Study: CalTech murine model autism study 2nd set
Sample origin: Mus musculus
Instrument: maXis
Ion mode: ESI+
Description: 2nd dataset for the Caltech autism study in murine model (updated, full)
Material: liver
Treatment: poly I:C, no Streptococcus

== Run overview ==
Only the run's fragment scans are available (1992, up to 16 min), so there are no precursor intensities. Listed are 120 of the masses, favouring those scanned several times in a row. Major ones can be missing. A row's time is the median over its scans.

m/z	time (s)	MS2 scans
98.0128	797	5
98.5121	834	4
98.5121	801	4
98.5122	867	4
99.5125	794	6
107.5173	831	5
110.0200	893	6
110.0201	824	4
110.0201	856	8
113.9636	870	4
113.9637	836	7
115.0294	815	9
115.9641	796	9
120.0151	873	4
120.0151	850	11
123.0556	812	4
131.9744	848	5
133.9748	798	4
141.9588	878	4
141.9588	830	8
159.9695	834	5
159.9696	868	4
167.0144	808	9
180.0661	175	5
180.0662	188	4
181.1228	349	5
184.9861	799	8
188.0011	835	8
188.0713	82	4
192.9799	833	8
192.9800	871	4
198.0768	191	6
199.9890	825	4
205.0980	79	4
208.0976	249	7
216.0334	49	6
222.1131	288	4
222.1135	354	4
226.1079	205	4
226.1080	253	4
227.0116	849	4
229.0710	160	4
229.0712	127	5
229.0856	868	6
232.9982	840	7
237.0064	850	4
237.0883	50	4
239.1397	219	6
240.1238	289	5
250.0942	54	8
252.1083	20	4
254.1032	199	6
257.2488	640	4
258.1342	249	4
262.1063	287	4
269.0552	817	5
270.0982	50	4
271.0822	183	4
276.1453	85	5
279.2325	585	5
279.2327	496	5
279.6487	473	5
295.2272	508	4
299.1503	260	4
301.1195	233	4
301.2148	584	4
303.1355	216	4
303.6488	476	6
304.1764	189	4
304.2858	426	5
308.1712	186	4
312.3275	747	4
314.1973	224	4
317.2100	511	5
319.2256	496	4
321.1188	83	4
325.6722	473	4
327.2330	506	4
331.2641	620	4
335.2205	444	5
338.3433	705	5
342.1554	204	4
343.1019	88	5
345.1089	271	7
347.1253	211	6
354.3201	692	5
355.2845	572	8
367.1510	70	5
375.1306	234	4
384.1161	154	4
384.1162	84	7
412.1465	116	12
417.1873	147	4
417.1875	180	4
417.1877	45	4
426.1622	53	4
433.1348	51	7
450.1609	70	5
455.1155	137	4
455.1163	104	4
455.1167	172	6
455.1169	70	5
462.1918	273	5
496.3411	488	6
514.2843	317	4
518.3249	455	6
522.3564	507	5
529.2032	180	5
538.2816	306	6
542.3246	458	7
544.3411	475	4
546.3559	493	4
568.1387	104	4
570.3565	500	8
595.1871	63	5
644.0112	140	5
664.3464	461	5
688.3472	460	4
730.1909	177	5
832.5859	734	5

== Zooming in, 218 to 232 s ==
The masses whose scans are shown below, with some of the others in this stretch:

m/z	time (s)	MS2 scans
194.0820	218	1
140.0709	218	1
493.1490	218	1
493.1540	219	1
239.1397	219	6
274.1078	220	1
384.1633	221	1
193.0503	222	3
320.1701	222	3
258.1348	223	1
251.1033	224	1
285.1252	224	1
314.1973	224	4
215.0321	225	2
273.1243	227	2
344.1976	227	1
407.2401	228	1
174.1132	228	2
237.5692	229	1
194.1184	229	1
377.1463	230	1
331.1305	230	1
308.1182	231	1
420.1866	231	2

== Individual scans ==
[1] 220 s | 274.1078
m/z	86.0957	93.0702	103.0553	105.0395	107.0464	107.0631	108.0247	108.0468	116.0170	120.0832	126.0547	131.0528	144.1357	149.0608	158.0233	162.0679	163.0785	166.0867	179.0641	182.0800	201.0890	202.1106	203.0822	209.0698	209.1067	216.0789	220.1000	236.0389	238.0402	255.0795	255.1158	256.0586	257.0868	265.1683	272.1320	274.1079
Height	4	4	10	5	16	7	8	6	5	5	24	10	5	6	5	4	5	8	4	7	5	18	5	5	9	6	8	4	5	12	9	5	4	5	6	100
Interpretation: Fragment formulas: 166.0867 C9H12NO2+, 126.0547 C6H8NO2+, 103.0553 C8H7+. Tentative composition C15H16NO4+.

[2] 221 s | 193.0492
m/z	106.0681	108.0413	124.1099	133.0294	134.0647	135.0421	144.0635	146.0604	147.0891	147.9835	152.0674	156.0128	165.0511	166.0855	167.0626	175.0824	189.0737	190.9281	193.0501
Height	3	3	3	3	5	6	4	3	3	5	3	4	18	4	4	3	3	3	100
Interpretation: Tentative composition C10H9O4+. This scan alone may not settle the call.

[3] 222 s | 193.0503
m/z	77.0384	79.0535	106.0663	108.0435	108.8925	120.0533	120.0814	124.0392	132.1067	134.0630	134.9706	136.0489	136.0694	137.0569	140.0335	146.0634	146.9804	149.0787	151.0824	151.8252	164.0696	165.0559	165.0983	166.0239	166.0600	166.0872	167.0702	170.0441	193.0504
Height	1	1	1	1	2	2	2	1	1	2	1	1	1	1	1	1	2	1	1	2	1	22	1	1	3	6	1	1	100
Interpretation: Mass differences fit CO to 165.0559. Assigned product ions: 165.0559 C9H9O3+, 79.0535 C6H7+. C10H9O4+; most likely C10H8O4 as [M+H]+. No structure assigned. Estimated probability 0.78.
Candidates for C10H8O4 [M+H]+, with the chance of each:
- 5-methoxy-6-methyl-1-benzofuran-4,7-dione, COC1=C(C)C(=O)c2occc2C1=O, p=9%
- 4,6-dihydroxy-3-methyl-1-benzofuran-2-carbaldehyde, Cc1c(C=O)oc2cc(O)cc(O)c12, p=4%
- Penicifuran C, Cc1oc2c(O)cc(O)cc2c1C=O, p=3%
- not listed, p=84%

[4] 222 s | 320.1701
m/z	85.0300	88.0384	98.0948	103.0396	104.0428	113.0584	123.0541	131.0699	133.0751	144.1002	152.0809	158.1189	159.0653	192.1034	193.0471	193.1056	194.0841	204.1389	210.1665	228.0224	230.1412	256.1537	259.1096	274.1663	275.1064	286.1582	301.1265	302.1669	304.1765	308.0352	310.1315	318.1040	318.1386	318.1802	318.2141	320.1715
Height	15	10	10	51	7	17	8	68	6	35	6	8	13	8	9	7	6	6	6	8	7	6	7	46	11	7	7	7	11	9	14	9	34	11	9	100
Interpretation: Ion formula C14H26NO7+; adduct and structure open. This scan alone may not settle the call.

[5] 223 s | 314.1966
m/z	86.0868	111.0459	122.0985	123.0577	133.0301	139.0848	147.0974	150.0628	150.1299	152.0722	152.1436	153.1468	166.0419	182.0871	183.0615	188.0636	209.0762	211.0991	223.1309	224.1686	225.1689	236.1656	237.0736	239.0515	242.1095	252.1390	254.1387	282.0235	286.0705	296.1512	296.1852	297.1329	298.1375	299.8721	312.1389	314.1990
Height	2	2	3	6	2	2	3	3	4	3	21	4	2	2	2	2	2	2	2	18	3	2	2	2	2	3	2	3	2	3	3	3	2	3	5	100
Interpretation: Mass differences fit H2O to 296.1852, C6H10O5 to 152.1436. Small ions: 152.1436 C10H18N+.

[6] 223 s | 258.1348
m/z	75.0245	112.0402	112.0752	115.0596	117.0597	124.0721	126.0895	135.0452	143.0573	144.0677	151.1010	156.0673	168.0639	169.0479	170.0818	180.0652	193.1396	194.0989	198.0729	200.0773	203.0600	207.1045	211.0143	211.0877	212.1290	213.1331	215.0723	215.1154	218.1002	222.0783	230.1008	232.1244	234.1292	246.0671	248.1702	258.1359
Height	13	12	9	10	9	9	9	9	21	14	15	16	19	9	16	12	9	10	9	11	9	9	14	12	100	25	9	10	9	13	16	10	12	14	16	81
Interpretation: Mass differences fit CH2O2 to 212.1290. Assigned product ions: 212.1290 C11H18NO3+, 180.0652 C9H10NO3+, 170.0818 C8H12NO3+, 135.0452 C8H7O2+, 112.0752 C6H10NO+, 112.0402 C5H6NO2+. Tentative composition C12H20NO5+.

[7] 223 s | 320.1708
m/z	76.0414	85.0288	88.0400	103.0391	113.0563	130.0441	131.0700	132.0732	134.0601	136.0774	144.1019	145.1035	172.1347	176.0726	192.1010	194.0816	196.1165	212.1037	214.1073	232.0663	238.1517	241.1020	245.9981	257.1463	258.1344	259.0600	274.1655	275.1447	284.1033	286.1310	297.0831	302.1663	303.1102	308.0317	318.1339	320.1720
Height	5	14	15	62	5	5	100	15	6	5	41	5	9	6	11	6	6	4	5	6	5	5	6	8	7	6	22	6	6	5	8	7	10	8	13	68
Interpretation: Mass differences fit CH2O2 to 274.1655. Assigned ions: 274.1655 C13H24NO5+, 144.1019 C7H14NO2+, 131.0700 C6H11O3+, 103.0391 C4H7O3+. C14H26NO7+; most likely C14H25NO7 as [M+H]+. No structure assigned. Estimated probability 0.81. Class: Fatty Acyls.

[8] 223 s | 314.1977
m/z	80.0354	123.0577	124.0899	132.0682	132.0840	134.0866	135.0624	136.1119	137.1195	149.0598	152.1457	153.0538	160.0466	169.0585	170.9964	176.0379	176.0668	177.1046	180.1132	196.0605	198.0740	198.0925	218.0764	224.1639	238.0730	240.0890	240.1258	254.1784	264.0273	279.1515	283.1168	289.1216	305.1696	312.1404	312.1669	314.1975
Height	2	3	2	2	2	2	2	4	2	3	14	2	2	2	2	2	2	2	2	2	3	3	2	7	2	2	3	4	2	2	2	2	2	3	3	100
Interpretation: Mass differences fit C6H10O5 to 152.1457. Small ions: 136.1119 C9H14N+.

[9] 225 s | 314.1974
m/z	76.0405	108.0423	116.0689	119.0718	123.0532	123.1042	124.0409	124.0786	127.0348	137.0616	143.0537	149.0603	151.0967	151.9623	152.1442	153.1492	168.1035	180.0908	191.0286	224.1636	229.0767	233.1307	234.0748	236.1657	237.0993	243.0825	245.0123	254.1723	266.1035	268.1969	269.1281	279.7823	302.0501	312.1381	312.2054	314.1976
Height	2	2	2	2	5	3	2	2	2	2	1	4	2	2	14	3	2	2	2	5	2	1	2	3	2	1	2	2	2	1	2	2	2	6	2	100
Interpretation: Mass differences fit C6H10O5 to 152.1442. Small ions: 152.1442 C10H18N+, 76.0405 C2H6NO2+.

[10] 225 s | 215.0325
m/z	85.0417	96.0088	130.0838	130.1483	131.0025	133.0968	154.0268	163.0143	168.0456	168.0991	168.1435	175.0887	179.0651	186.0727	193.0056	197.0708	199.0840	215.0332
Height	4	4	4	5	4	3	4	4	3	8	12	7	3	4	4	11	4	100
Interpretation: Comes out with scan 3, and together they fit one molecule, C10H8O4, as [M+H]+ there and [M+Na]+ here. That would make the ion C10H8NaO4+.

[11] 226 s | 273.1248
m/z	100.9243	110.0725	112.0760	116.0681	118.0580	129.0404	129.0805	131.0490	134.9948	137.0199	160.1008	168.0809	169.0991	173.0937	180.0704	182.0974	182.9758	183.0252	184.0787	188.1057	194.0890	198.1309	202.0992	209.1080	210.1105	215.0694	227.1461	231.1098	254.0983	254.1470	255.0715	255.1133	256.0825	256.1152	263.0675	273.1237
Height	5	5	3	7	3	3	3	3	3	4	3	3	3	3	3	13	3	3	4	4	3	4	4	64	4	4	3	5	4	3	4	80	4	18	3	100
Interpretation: Mass differences fit H2O to 255.1133, CH2O2 + H2O to 209.1080. Peaks explained: 255.1133 C15H15N2O2+, 209.1080 C14H13N2+, 182.0974 C13H12N+, 131.0490 C9H7O+. Tentative composition C15H17N2O3+. Estimated probability 0.61.
Candidates for C15H16N2O3 [M+H]+, with the chance of each:
- 2-morpholin-4-yl-5-pyrrol-1-ylbenzoic acid, O=C(O)c1cc(-n2cccc2)ccc1N1CCOCC1, p=21%
- not listed, p=79%

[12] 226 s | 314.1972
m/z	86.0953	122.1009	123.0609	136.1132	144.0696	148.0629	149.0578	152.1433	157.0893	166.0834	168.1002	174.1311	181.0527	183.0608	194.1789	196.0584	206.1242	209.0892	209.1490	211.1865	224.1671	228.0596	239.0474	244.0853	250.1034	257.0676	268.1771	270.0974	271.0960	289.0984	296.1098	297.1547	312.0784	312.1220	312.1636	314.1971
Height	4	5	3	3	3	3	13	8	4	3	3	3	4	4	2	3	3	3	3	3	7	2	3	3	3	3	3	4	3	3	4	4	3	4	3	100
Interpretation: Mass differences fit C6H10O5 to 152.1433. Small ions: 152.1433 C10H18N+, 136.1132 C9H14N+.

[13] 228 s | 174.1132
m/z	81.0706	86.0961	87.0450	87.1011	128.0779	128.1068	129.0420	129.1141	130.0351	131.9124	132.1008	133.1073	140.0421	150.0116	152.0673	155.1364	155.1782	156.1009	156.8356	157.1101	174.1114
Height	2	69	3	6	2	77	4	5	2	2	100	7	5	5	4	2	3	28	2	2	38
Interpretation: Mass differences fit CH2O2 to 128.1068. C8H16NO3+; most likely C8H15NO3 as [M+H]+. No structure assigned. Estimated probability 0.91. Class: Carboxylic acids and derivatives. This scan alone may not settle the call.
Candidates for C8H15NO3 [M+H]+, with the chance of each:
- N-acetyl-l-leucine, CC(=O)NC(CC(C)C)C(=O)O, p=46%
- N-Acetyl-allo-isoleucine, CCC(C)C(NC(C)=O)C(=O)O, p=9%
- N-acetyl-d-norleucine, CCCCC(NC(C)=O)C(=O)O, p=3%
- not listed, p=42%

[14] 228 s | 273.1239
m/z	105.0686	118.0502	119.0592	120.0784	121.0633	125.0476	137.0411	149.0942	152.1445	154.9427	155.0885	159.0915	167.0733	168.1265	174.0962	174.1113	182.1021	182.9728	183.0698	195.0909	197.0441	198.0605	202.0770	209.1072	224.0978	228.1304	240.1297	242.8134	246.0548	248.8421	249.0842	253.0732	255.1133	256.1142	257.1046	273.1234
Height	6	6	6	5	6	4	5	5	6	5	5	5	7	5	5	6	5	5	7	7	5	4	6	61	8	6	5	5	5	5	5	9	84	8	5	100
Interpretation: Mass differences fit H2O to 255.1133, CH2O2 + H2O to 209.1072. Fragments: 255.1133 C15H15N2O2+, 209.1072 C14H13N2+, 159.0915 C10H11N2+, 118.0502 C4H8NO3+. C15H17N2O3+; most likely C15H16N2O3 as [M+H]+. No structure assigned. Estimated probability 0.83.
Candidates for C15H16N2O3 [M+H]+, with the chance of each:
- 2-morpholin-4-yl-5-pyrrol-1-ylbenzoic acid, O=C(O)c1cc(-n2cccc2)ccc1N1CCOCC1, p=15%
- not listed, p=85%

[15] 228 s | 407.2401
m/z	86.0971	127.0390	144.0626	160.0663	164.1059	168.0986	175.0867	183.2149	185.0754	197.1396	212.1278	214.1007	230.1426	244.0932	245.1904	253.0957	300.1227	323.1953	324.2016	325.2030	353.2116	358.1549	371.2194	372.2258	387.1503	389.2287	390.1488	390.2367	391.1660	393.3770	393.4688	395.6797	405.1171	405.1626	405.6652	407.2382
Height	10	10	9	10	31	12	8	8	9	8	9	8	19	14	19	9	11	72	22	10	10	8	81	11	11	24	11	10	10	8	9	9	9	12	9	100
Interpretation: Mass differences fit H2O to 389.2287, 2 H2O to 371.2194. Assigned product ions: 389.2287 C18H33N2O7+, 371.2194 C18H31N2O6+, 245.1904 C17H25O+. Tentative composition C18H35N2O8+.

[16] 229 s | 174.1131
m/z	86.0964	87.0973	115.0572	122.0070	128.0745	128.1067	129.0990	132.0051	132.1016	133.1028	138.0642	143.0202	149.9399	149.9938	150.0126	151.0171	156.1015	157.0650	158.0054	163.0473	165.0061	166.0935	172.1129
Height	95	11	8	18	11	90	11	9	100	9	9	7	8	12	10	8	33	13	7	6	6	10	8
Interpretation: Mass differences fit H2O to 156.1015, C2H2O to 132.1016, CH2O2 to 128.1067. Candidate ion formulas, none certain: C8H16NO3+, score 0.90. If right, neutral C8H15NO3, [M+H]+. If C8H16NO3+: assigned product ions: 156.1015 C8H14NO2+, 132.1016 C6H14NO2+, 128.1067 C7H14NO+, 86.0964 C5H12N+. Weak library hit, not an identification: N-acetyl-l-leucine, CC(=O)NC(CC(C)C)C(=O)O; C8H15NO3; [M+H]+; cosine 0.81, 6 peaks.

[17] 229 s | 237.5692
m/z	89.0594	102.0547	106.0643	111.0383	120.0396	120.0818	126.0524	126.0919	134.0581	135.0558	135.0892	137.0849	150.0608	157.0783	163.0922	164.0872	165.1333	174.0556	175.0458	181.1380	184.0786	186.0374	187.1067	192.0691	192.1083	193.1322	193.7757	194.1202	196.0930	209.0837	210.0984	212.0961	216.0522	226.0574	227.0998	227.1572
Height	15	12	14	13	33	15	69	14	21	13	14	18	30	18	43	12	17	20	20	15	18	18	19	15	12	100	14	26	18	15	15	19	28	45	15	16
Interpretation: No confident match or formula.

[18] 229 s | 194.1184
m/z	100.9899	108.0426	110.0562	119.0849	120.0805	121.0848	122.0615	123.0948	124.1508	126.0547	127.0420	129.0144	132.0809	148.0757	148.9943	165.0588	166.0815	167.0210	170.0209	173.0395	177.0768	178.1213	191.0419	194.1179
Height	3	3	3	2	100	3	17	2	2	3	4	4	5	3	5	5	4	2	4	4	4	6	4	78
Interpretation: Fragment formulas: 132.0809 C9H10N+, 120.0805 C8H10N+. C11H16NO2+; most likely C11H15NO2 as [M+H]+. No structure assigned. Estimated probability 0.95.
Candidates for C11H15NO2 [M+H]+, with the chance of each:
- Ethyl L-phenylalanate, CCOC(=O)C(N)Cc1ccccc1, p=10%
- not listed, p=90%

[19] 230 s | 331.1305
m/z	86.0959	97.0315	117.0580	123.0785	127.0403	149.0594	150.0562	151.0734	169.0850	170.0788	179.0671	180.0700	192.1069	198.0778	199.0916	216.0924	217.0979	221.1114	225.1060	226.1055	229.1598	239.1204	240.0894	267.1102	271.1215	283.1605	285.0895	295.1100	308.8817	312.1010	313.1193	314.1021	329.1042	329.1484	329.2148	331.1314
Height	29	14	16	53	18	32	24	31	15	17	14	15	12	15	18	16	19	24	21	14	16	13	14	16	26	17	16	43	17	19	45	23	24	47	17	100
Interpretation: Mass differences fit H2O to 313.1193, 2 H2O to 295.1100, C2H6O to 285.0895. Small ions: 86.0959 C5H12N+.

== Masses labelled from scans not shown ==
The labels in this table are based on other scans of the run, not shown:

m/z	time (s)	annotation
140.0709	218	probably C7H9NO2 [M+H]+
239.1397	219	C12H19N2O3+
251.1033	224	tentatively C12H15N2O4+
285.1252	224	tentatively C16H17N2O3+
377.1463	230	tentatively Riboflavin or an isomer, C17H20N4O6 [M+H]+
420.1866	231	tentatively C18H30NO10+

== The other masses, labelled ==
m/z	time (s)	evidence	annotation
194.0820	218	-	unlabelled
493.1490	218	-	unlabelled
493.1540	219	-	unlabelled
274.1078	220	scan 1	tentatively C15H16NO4+
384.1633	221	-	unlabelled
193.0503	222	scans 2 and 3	probably C10H8O4 [M+H]+
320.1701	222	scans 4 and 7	probably C14H25NO7 [M+H]+
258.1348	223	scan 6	tentatively C12H20NO5+
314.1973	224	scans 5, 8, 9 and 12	unlabelled
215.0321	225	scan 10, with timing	probably [M+Na]+ of the molecule that gives 193.0503 (C10H8O4)
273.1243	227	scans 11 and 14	probably C15H16N2O3 [M+H]+
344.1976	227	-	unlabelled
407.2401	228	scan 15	tentatively C18H35N2O8+
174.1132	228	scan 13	probably C8H15NO3 [M+H]+
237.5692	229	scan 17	unlabelled
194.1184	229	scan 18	probably C11H15NO2 [M+H]+
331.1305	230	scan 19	unlabelled
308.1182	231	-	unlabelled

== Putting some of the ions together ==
- At 222 s, 2 masses probably come from one molecule, C10H8O4: 193.0503 [M+H]+ and 215.0321 [M+Na]+.